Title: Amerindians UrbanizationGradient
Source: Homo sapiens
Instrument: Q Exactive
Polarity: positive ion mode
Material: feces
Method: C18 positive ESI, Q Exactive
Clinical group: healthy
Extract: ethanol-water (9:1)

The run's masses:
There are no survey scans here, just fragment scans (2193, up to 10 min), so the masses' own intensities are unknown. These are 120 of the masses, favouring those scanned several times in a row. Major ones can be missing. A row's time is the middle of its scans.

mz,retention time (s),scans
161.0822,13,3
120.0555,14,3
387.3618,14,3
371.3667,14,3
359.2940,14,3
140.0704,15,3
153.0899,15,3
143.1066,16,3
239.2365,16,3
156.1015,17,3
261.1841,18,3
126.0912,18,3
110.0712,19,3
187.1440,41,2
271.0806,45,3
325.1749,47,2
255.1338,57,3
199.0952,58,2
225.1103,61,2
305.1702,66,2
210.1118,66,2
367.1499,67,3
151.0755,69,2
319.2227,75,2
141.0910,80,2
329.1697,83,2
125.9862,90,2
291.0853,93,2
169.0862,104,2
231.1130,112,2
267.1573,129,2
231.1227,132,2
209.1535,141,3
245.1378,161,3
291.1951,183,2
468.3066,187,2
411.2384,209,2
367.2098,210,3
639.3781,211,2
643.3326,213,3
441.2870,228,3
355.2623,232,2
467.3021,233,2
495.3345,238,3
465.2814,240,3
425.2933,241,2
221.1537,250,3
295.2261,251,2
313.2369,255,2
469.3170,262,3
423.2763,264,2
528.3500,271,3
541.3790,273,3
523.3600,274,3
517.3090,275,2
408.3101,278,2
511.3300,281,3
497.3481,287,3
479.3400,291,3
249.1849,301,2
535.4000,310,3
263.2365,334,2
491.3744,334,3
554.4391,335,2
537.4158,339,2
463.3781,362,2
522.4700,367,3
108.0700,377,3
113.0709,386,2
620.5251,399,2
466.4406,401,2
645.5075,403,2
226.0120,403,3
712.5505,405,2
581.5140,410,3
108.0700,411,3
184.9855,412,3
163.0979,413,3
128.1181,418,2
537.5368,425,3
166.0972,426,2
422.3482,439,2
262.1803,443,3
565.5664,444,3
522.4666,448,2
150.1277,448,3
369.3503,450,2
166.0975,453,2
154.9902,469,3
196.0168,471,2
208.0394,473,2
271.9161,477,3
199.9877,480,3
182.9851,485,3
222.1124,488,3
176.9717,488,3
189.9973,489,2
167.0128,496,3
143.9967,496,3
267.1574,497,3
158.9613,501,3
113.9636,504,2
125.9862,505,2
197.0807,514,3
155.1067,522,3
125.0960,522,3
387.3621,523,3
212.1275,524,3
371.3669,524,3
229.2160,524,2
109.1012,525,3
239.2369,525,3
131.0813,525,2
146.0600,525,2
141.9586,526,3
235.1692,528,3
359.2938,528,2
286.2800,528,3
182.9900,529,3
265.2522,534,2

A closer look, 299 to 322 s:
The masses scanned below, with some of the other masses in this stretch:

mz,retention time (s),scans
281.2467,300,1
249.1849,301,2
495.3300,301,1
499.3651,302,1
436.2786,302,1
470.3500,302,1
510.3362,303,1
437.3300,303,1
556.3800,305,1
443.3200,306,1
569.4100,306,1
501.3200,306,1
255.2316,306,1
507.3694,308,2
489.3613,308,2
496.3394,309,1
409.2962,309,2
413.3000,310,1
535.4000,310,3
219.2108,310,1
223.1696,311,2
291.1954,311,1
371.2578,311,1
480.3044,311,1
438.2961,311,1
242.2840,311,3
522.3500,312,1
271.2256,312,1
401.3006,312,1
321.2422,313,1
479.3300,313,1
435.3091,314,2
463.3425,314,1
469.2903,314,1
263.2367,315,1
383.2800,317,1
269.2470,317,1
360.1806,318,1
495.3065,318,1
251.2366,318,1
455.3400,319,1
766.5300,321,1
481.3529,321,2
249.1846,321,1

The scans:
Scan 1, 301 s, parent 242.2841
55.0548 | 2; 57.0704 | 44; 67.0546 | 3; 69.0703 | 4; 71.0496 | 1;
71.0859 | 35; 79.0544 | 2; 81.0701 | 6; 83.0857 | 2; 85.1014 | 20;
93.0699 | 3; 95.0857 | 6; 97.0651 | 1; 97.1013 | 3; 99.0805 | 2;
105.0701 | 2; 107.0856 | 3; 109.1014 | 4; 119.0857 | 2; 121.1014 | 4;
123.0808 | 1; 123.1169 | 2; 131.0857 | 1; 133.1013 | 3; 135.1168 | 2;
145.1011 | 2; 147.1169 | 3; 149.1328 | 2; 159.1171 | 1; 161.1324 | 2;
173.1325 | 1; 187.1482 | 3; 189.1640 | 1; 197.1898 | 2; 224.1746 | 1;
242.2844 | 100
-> Composition C16H36N+; not identified further. Class: Organonitrogen compounds.

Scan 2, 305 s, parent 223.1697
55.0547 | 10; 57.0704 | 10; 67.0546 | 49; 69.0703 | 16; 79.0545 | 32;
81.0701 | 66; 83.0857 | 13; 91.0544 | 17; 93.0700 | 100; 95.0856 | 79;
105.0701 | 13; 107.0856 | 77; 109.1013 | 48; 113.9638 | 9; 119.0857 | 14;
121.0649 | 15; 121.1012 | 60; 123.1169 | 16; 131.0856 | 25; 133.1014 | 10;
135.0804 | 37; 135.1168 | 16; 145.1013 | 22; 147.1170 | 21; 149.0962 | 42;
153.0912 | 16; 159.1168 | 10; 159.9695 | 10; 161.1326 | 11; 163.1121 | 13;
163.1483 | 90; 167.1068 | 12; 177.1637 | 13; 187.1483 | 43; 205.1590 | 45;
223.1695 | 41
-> Composition C14H23O2+; not identified further.

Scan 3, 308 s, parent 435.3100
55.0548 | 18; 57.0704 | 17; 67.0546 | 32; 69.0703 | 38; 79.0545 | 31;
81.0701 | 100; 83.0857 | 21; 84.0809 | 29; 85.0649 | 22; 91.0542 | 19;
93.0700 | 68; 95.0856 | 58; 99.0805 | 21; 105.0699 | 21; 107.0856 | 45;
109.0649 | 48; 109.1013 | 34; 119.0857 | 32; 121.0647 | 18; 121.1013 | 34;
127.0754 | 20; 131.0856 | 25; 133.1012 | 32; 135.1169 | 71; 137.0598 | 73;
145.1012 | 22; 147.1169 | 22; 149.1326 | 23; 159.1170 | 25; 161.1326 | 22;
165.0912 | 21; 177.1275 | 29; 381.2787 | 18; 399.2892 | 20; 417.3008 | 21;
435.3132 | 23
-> Formula only (level 4): ion C26H43O5+; adduct uncertain.

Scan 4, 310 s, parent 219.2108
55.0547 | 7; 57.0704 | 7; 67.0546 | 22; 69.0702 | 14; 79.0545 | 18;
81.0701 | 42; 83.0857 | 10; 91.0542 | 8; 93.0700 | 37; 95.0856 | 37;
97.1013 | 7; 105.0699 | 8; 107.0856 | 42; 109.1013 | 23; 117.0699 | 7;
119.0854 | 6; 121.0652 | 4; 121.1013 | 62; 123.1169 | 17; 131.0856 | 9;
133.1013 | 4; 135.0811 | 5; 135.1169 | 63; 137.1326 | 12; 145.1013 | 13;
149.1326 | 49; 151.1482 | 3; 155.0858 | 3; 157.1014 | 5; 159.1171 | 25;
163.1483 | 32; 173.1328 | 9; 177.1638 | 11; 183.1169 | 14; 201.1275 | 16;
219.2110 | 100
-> Composition C16H27+; not identified further.

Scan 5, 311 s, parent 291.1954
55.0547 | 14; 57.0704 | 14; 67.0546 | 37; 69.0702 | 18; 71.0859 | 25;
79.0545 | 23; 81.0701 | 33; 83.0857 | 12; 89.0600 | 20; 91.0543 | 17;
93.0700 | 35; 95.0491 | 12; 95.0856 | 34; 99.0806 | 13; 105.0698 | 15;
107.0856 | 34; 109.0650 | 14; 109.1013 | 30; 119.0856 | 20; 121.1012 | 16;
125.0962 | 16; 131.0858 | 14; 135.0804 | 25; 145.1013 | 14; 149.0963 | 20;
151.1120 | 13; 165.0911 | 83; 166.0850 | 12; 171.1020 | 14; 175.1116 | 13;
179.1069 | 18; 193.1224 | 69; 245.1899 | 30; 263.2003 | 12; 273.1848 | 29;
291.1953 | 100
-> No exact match. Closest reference: FA 18:3;O ([M+H-H2O]+ 277.2162), shifted by +13.9793 (+O -H2). That gives C18H27O3+. The formula is firmer than the structure.

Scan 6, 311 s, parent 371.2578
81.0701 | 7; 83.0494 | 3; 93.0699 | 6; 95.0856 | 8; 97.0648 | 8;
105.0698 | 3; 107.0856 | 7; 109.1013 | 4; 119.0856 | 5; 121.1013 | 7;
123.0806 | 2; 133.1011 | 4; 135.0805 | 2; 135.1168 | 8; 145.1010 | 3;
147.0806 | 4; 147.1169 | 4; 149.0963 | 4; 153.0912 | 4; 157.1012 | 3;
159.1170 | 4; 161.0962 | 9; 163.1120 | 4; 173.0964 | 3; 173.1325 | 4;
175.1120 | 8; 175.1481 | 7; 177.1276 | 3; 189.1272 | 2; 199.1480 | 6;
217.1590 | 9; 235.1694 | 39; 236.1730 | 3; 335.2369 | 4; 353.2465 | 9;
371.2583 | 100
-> [M+H]+ of C24H34O3, probably 3-oxochola-4,6-dien-24-oate, CC(CCC(=O)O)C1CCC2C3C=CC4=CC(=O)CCC4(C)C3CCC12C. Class: Steroids and steroid derivatives.
Candidates for C24H34O3 [M+H]+, with the chance of each: 0.86 3-oxochola-4,6-dien-24-oate, CC(CCC(=O)O)C1CCC2C3C=CC4=CC(=O)CCC4(C)C3CCC12C; 0.03 C=CCC1CC2=CC(=O)CCC2(C)C2CCC3(C)C(CC(=O)O)CCC3C12; 0.11 other

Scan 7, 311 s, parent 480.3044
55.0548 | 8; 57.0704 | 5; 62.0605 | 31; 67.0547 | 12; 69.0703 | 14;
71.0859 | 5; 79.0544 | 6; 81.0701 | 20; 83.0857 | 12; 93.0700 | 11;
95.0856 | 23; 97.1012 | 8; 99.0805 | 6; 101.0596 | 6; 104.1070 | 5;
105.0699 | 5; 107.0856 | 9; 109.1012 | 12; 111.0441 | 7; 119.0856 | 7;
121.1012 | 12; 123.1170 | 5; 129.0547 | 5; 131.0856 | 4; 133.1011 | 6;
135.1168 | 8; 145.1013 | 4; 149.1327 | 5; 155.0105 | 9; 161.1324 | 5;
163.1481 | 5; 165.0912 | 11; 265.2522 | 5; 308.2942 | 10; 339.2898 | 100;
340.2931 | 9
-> Ion C23H47NO7P+, likely [M+H]+ of C23H46NO7P; structure open. Class: Glycerophospholipids.

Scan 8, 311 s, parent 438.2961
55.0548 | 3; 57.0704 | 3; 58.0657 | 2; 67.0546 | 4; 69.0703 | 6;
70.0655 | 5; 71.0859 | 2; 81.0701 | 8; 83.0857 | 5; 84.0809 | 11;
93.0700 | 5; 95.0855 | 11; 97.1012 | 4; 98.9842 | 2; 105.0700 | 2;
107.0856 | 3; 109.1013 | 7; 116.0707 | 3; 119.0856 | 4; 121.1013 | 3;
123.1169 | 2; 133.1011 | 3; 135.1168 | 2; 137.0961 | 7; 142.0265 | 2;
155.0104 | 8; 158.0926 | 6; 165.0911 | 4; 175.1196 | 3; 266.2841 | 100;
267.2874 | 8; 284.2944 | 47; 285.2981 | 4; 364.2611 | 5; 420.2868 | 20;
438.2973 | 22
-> [M+H]+ of C21H44NO6P. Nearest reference: LPE O-16:1; the fit is partial. Double-bond position and branching are not determined. Class: ether lysophosphatidylethanolamine.

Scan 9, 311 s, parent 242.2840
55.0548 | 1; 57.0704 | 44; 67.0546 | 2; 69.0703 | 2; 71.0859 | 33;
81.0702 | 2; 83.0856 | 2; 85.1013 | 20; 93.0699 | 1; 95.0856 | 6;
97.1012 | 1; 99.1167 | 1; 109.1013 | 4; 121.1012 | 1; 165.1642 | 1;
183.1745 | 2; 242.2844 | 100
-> Composition C16H36N+; not identified further. Class: Organonitrogen compounds.

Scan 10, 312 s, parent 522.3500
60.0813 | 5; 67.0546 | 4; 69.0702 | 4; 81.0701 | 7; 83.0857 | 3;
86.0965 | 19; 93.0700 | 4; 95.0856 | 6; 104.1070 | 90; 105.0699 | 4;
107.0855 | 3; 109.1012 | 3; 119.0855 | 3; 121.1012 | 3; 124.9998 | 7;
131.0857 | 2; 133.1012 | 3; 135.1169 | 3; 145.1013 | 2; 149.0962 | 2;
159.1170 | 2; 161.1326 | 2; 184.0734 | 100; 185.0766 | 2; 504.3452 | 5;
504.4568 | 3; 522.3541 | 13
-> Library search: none. No confident formula. Small ions: 104.1070 C5H14NO+, 95.0856 C7H11+, 86.0965 C5H12N+, 81.0701 C6H9+, 60.0813 C3H10N+. Commonly read as 104.1070 (choline), though other structures fit.

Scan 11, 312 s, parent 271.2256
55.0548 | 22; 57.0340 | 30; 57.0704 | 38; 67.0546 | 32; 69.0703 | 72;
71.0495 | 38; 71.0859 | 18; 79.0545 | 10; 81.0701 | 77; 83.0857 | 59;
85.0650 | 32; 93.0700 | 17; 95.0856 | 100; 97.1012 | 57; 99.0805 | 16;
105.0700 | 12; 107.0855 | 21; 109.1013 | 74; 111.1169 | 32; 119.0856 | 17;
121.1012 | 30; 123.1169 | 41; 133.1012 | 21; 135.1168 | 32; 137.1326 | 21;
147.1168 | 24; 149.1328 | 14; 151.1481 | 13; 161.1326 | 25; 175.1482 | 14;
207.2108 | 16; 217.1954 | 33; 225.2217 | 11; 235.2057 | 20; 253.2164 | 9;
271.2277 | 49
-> Level 3: related to FA 18:2;O, with -C2H2 (-26.0157 Da). Formula C16H30O3, [M+H]+. Reads as C2H2 fewer. Treat the relationship as a lead only.

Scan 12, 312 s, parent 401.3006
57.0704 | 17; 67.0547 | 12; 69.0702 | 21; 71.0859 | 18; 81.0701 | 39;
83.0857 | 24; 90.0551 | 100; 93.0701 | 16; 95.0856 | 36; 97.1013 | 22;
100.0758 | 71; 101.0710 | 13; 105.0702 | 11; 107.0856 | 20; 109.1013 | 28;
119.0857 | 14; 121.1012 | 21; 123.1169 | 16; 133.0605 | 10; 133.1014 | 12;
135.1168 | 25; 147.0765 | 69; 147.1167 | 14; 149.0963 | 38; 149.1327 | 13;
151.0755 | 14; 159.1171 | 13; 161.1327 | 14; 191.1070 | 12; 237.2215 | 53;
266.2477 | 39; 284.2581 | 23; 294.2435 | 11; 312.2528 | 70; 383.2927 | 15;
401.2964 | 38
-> Ion C21H41N2O5+, likely [M+H]+ of C21H40N2O5; structure open. Class: Carboxylic acids and derivatives.
Candidates for C21H40N2O5 [M+H]+, with the chance of each: 0.20 CCCCCCCCCCCCCC(O)CC(=O)NCC(=O)NC(C)C(=O)O (in silico); 0.03 CCCCCCCCCCCCCC(O)CC(=O)NC(C)C(=O)NCC(=O)O (in silico); 0.77 other

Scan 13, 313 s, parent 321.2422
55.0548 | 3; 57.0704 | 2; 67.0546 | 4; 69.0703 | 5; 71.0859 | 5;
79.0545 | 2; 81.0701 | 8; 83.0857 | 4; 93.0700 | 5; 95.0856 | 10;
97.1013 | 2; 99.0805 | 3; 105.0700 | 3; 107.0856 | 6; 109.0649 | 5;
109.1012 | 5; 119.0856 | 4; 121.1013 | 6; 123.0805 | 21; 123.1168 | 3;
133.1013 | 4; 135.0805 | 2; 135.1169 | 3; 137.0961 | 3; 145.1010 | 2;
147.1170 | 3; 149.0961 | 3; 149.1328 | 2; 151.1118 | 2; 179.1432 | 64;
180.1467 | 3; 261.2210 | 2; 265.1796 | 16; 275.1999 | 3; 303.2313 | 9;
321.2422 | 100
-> Tentatively the lipid FA 20:4;O (C20H32O3, [M+H]+).

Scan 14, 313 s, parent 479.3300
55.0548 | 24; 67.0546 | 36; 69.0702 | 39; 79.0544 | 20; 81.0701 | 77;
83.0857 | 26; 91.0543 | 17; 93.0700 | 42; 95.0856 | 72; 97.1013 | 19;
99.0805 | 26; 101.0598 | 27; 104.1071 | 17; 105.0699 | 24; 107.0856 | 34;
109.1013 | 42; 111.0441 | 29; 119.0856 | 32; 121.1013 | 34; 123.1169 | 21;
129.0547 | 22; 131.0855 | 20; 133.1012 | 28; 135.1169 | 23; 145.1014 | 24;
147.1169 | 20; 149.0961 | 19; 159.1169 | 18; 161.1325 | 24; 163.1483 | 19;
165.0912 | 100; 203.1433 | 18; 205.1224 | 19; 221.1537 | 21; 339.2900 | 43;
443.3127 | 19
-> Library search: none. Candidate ion formulas, none certain: C27H47N2O3S+, score 0.26. Small ions: 109.1013 C8H13+, 95.0856 C7H11+, 93.0700 C7H9+, 81.0701 C6H9+, 69.0702 C5H9+.

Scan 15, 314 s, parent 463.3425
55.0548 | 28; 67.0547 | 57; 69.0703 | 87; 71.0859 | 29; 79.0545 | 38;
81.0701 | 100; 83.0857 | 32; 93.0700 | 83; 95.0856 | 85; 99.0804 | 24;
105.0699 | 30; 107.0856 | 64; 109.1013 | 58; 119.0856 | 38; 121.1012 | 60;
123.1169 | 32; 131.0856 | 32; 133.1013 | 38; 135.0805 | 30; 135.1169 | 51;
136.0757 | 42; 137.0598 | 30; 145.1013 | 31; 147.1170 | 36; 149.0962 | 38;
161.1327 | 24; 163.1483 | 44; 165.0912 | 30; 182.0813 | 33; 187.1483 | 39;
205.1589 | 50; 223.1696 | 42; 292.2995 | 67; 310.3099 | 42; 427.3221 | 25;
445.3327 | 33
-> Composition C28H47O5+; not identified further.

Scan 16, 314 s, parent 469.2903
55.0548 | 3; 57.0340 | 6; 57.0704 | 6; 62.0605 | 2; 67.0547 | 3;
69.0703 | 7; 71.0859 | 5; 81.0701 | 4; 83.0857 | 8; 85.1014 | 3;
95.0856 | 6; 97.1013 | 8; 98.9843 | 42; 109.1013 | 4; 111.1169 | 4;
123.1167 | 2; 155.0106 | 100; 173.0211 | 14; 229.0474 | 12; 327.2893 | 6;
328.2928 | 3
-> [M+H]+ of LPG O-16:1, C22H45O8P.

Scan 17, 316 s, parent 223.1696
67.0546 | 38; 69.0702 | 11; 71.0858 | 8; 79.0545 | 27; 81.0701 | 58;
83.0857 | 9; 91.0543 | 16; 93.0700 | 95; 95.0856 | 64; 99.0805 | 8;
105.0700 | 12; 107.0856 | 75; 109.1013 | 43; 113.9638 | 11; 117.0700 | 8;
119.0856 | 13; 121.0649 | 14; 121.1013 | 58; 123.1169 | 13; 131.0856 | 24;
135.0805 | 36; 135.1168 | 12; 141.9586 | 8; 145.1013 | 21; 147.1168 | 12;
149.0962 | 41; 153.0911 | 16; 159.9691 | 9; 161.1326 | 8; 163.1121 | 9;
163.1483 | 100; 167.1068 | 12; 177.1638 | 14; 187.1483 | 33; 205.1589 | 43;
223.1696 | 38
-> Composition C14H23O2+; not identified further.

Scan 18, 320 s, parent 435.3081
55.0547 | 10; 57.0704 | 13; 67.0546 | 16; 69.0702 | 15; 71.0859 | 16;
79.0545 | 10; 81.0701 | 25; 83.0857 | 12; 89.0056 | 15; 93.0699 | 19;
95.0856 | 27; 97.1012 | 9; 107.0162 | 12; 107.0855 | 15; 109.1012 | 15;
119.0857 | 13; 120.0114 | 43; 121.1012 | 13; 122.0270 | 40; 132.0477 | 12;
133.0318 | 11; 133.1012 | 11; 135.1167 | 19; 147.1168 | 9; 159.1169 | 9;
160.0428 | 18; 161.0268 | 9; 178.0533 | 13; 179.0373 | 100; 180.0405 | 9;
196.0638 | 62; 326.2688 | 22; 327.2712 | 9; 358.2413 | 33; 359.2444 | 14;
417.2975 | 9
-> Best ion formula, uncertain: C26H43O5+. This scan alone may not settle the call. Much of the strong signal is not assigned to this ion.

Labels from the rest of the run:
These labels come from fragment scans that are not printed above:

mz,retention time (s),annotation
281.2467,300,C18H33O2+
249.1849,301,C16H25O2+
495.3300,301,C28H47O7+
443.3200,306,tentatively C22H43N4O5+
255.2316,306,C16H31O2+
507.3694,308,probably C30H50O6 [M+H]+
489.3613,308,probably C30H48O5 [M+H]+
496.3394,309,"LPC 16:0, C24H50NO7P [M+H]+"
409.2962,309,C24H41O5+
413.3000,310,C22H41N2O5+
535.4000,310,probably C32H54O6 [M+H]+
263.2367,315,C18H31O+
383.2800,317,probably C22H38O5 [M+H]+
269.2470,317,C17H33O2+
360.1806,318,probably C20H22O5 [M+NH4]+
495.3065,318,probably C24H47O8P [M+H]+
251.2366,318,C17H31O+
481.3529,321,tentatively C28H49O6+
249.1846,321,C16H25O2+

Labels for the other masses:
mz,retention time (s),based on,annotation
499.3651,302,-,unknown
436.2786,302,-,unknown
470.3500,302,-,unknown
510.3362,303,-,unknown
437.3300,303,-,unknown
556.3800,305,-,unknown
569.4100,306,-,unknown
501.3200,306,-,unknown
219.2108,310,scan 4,C16H27+
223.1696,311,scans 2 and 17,C14H23O2+
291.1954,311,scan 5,C18H27O3+
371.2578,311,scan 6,"likely 3-oxochola-4,6-dien-24-oate, C24H34O3 [M+H]+"
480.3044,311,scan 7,probably C23H46NO7P [M+H]+
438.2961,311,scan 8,"tentatively LPE O-16:1 or an isomer, C21H44NO6P [M+H]+"
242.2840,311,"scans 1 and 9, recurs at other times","C16H36N+ (perhaps background, or a peak's tail)"
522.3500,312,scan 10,unknown
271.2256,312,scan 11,probably C16H30O3 [M+H]+
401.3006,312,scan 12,probably C21H40N2O5 [M+H]+
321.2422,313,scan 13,"tentatively FA 20:4;O, C20H32O3 [M+H]+"
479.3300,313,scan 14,unknown
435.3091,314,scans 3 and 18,C26H43O5+
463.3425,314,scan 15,C28H47O5+
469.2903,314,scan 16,"LPG O-16:1, C22H45O8P [M+H]+"
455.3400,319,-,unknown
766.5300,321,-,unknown